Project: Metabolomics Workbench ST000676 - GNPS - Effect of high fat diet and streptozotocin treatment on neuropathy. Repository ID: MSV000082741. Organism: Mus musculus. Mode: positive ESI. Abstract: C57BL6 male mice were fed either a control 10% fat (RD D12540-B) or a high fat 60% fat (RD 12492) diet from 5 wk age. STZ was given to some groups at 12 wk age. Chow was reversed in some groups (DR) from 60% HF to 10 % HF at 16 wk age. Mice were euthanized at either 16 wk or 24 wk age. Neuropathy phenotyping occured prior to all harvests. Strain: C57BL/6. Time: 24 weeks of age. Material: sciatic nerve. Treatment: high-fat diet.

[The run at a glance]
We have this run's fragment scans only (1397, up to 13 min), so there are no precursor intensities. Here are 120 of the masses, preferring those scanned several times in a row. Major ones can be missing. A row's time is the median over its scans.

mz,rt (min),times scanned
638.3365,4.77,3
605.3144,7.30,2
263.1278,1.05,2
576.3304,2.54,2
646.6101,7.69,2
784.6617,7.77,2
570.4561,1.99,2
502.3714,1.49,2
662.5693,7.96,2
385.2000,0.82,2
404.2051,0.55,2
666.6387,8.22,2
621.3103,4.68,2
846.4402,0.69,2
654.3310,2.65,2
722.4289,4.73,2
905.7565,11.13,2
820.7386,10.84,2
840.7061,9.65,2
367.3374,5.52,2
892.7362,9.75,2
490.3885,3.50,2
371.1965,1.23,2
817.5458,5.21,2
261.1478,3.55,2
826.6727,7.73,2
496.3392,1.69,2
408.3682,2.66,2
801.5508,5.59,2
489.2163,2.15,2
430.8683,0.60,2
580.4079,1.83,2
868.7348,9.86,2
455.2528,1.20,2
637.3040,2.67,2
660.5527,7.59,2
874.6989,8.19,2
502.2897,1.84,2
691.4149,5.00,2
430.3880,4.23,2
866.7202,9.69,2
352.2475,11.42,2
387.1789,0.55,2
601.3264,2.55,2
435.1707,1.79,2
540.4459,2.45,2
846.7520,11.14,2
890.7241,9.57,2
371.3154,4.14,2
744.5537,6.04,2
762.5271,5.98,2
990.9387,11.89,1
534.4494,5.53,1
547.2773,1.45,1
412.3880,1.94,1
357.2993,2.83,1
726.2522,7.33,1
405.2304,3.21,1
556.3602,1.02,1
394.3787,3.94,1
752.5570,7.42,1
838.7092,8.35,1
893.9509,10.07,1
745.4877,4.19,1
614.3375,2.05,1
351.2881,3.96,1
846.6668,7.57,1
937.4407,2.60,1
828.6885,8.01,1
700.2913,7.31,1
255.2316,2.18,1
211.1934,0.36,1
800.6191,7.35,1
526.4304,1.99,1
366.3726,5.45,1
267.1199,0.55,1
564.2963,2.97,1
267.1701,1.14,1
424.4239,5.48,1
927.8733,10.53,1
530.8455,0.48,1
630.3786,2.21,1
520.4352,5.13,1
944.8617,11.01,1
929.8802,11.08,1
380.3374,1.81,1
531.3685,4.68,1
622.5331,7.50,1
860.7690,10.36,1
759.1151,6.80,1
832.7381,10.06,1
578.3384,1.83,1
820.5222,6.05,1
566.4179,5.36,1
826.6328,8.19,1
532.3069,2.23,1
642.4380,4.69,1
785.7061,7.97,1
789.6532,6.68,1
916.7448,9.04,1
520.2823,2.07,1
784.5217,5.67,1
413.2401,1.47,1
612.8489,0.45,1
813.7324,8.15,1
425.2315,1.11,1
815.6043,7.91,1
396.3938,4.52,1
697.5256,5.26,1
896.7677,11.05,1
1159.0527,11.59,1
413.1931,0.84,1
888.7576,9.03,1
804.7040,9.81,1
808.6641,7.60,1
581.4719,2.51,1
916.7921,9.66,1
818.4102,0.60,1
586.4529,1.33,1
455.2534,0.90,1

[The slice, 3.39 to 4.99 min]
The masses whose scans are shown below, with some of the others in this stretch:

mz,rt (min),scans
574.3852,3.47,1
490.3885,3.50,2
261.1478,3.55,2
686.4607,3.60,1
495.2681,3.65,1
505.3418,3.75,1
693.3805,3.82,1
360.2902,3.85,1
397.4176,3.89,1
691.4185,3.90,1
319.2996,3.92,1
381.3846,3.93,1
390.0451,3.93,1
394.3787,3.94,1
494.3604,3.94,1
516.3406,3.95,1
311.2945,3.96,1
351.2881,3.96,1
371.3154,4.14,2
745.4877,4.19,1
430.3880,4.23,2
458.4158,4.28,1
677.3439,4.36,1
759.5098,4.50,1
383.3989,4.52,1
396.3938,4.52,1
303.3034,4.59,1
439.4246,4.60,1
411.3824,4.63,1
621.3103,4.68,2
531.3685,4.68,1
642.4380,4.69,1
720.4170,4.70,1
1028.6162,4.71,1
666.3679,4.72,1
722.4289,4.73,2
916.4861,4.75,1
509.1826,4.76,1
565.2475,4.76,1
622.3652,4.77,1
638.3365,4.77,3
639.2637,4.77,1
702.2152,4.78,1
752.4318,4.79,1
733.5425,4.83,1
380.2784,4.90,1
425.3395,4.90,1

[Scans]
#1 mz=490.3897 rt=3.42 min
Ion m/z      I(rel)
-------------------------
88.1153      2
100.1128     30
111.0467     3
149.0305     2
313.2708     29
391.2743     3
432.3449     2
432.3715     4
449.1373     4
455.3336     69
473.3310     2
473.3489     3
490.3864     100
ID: Ion formula probably C30H52NO4+. This scan alone may not settle the call.

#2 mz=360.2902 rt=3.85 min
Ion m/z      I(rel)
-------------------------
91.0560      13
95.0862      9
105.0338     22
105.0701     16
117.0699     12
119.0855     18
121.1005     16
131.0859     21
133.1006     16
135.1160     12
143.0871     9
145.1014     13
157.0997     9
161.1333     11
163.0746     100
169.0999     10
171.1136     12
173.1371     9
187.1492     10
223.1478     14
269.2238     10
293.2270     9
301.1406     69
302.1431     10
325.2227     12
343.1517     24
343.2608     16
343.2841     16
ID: Fragments with one fitting formula: 161.1333 C12H17+, 145.1014 C11H13+, 135.1160 C10H15+, 133.1006 C10H13+, 131.0859 C10H11+, 121.1005 C9H13+, 119.0855 C9H11+, 117.0699 C9H9+, 105.0701 C8H9+, 95.0862 C7H11+.

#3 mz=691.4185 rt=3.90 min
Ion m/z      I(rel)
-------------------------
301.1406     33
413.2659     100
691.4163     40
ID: Ion formula probably C40H60NaO8+.
Peak formulas, by exact mass:
  m/z 301.1406 C16H22NaO4+
  m/z 691.4163 C40H60NaO8+ (precursor)

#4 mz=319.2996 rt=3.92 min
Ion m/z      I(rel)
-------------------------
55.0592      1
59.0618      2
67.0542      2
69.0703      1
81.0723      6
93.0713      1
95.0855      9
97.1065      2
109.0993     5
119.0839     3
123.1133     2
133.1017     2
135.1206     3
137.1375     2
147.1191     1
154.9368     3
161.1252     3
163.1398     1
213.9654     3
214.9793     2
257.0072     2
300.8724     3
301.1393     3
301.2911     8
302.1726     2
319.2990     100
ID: Tentatively the lipid FA 22:2 (C22H40O2, [M+H-H2O]+).

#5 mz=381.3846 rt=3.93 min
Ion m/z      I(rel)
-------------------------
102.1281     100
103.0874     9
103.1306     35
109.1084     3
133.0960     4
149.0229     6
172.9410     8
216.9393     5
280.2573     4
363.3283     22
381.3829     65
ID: Fragments with one fitting formula: 103.0874 C4H11N2O+, 102.1281 C6H16N+.

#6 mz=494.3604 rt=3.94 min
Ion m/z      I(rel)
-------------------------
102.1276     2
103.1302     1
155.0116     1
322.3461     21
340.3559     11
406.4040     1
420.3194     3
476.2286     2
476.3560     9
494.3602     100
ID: Likely the lipid LPE O-20:1 (C25H52NO6P, [M+H]+). This scan alone may not settle the call.
Peak formulas, by exact mass:
  m/z 102.1276 C6H16N+
  m/z 322.3461 C22H44N+
  m/z 340.3559 C22H46NO+
  m/z 494.3602 C25H53NO6P+ (precursor)

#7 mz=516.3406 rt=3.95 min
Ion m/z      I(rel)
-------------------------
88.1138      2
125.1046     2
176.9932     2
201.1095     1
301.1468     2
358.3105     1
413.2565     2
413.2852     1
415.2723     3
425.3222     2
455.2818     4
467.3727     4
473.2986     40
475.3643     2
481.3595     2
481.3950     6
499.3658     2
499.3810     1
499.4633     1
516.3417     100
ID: Appears at about the same time as scan 6, and the two masses fit one molecule, C25H52NO6P, as [M+H]+ there and [M+Na]+ here. Tentatively the lipid LPE O-20:1 (C25H52NO6P, [M+Na]+).
Peak formulas, by exact mass:
  m/z 176.9932 C3H7NaO5P+
  m/z 473.2986 C23H47NaO6P+
  m/z 516.3417 C25H52NNaO6P+ (precursor)

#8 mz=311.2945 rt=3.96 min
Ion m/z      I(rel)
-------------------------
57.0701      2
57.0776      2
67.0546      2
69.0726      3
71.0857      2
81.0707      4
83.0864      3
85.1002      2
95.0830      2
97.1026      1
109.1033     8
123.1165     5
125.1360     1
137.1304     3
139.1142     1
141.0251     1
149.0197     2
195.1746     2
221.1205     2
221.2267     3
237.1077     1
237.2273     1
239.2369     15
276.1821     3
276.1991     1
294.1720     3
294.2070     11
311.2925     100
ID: Ion formula C20H39O2+; adduct and structure open. Likely class: Fatty Acyls.
Peak formulas, by exact mass:
  m/z 57.0701 C4H9+
  m/z 67.0546 C5H7+
  m/z 71.0857 C5H11+
  m/z 81.0707 C6H9+
  m/z 83.0864 C6H11+
  m/z 85.1002 C6H13+
  m/z 123.1165 C9H15+
  m/z 195.1746 C13H23O+
  m/z 221.2267 C16H29+
  m/z 239.2369 C16H31O+
  m/z 311.2925 C20H39O2+ (precursor)
Possible structures for C20H40O3 [M+H-H2O]+ (probability):
  3-hydroxybutyl hexadecanoate, CCCCCCCCCCCCCCCC(=O)OCCC(C)O, p=0.08
  2-hydroxybutyl hexadecanoate, CCCCCCCCCCCCCCCC(=O)OCC(O)CC, p=0.06
  something else, p=0.86

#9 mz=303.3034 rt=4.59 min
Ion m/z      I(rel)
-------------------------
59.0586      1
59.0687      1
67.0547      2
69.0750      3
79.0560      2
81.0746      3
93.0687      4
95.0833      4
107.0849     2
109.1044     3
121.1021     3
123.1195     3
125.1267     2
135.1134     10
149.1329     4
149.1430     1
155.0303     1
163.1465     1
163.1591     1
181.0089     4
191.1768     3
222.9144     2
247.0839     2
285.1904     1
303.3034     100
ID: Ion formula probably C22H39+. Another ion of the same compound would help confirm this.

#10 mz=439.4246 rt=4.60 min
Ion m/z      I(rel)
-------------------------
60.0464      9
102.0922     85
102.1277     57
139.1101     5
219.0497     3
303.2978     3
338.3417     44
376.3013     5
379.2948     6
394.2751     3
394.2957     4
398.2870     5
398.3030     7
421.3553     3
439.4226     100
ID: Fragments with one fitting formula: 102.1277 C6H16N+, 102.0922 C5H12NO+. Ranked ion formulas (unconfirmed): C27H55N2O2+ 0.40.

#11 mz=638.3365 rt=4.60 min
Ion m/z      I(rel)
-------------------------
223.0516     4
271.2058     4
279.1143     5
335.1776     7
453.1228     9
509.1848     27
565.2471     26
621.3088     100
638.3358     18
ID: Ion formula probably C33H54NO7P2+.
Peak formulas, by exact mass:
  m/z 223.0516 C11H12O3P+
  m/z 271.2058 C19H27O+
  m/z 279.1143 C15H20O3P+
  m/z 453.1228 C21H27O7P2+
  m/z 509.1848 C25H35O7P2+
  m/z 565.2471 C29H43O7P2+
  m/z 621.3088 C33H51O7P2+
  m/z 638.3358 C33H54NO7P2+ (precursor)
Possible structures for C33H50O7P2 [M+NH4]+ (probability):
  CC(C)(C)c1ccc(OP2OCC3(CO2)COP(=O)(Oc2ccc(C(C)(C)C)cc2C(C)(C)C)OC3)c(C(C)(C)C)c1, p=0.39
  something else, p=0.61

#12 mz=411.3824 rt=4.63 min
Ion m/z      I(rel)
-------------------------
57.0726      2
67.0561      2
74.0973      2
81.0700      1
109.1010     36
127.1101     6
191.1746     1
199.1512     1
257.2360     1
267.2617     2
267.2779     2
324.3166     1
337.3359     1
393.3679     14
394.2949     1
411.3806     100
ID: Ion formula C26H51O3+; adduct and structure open. Likely class: Fatty Acyls. This scan alone may not settle the call.
Peak formulas, by exact mass:
  m/z 109.1010 C8H13+
  m/z 411.3806 C26H51O3+ (precursor)

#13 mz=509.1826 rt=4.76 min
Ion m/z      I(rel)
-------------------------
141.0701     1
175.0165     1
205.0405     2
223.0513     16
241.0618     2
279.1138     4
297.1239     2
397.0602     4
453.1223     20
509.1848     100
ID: Likely metal adduct ion.

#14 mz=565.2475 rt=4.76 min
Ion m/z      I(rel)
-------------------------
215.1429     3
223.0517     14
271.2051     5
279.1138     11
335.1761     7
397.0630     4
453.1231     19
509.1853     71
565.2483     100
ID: Ion formula probably C29H43O7P2+.
Peak formulas, by exact mass:
  m/z 215.1429 C15H19O+
  m/z 223.0517 C11H12O3P+
  m/z 271.2051 C19H27O+
  m/z 279.1138 C15H20O3P+
  m/z 453.1231 C21H27O7P2+
  m/z 509.1853 C25H35O7P2+
  m/z 565.2483 C29H43O7P2+ (precursor)

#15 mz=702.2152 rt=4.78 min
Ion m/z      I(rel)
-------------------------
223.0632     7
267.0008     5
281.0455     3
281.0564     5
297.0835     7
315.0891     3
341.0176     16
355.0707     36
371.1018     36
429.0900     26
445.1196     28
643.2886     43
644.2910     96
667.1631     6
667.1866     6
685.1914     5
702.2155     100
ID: Likely siloxane background ion.

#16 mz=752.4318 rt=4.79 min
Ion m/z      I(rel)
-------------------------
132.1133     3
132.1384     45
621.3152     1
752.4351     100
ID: Fragments with one fitting formula: 132.1384 C7H18NO+, 132.1133 C5H14N3O+. Ranked ion formulas (unconfirmed): C38H62N3O12+ 0.26.

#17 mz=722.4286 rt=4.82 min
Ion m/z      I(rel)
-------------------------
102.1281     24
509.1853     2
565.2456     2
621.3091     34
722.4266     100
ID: Fragments with one fitting formula: 102.1281 C6H16N+. Ranked ion formulas (unconfirmed): C35H64NO14+ 0.13.

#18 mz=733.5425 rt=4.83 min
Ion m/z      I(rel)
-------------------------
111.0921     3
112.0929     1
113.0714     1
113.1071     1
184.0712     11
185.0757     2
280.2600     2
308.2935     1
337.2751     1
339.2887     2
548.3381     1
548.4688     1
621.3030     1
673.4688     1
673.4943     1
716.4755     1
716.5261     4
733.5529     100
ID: Fragments with one fitting formula: 113.0714 C5H9N2O+, 111.0921 C6H11N2+.

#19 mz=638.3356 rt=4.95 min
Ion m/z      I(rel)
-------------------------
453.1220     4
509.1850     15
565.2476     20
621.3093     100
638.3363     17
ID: Ion formula probably C33H54NO7P2+.
Peak formulas, by exact mass:
  m/z 509.1850 C25H35O7P2+
  m/z 565.2476 C29H43O7P2+
  m/z 621.3093 C33H51O7P2+
  m/z 638.3363 C33H54NO7P2+ (precursor)
Possible structures for C33H50O7P2 [M+NH4]+ (probability):
  CC(C)(C)c1ccc(OP2OCC3(CO2)COP(=O)(Oc2ccc(C(C)(C)C)cc2C(C)(C)C)OC3)c(C(C)(C)C)c1, p=0.39
  something else, p=0.61

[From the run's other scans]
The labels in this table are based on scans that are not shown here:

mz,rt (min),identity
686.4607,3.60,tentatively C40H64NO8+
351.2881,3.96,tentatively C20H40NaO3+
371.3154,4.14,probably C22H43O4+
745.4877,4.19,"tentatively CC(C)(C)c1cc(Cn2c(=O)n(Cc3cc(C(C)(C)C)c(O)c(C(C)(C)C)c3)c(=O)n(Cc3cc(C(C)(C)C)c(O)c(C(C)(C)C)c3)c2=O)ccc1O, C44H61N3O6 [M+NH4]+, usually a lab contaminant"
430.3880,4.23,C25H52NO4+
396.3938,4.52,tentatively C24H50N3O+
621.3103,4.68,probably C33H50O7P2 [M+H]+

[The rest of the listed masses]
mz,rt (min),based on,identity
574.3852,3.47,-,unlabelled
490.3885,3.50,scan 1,tentatively C30H52NO4+
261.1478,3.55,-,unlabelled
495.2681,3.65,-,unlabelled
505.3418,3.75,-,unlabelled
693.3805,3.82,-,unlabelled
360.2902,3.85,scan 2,unlabelled
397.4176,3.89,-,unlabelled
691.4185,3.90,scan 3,tentatively C40H60NaO8+
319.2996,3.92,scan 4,"tentatively FA 22:2, C22H40O2 [M+H-H2O]+"
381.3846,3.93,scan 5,unlabelled
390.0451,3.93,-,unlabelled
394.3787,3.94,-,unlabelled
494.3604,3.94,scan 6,"likely LPE O-20:1, C25H52NO6P [M+H]+"
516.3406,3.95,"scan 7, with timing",probably [M+Na]+ of the molecule that gives 494.3604 (likely LPE O-20:1)
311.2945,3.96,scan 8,C20H39O2+
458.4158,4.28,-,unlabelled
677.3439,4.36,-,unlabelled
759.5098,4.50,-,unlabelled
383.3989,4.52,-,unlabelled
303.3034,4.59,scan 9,tentatively C22H39+
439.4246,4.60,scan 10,unlabelled
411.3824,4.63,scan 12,probably C26H51O3+
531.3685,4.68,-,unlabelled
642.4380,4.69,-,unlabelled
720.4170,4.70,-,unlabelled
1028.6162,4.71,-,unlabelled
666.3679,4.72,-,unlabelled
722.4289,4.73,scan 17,unlabelled
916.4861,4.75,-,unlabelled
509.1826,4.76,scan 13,probably a metal adduct ion
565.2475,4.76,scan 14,tentatively C29H43O7P2+
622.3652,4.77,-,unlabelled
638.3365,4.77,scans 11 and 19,tentatively C33H54NO7P2+
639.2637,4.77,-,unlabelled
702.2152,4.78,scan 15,probably a siloxane background ion
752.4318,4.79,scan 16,unlabelled
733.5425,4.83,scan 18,unlabelled
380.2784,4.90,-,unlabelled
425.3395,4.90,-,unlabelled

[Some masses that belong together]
- At 3.94 min, 2 masses probably come from one molecule, likely LPE O-20:1 (C25H52NO6P): 494.3604 [M+H]+ and 516.3406 [M+Na]+.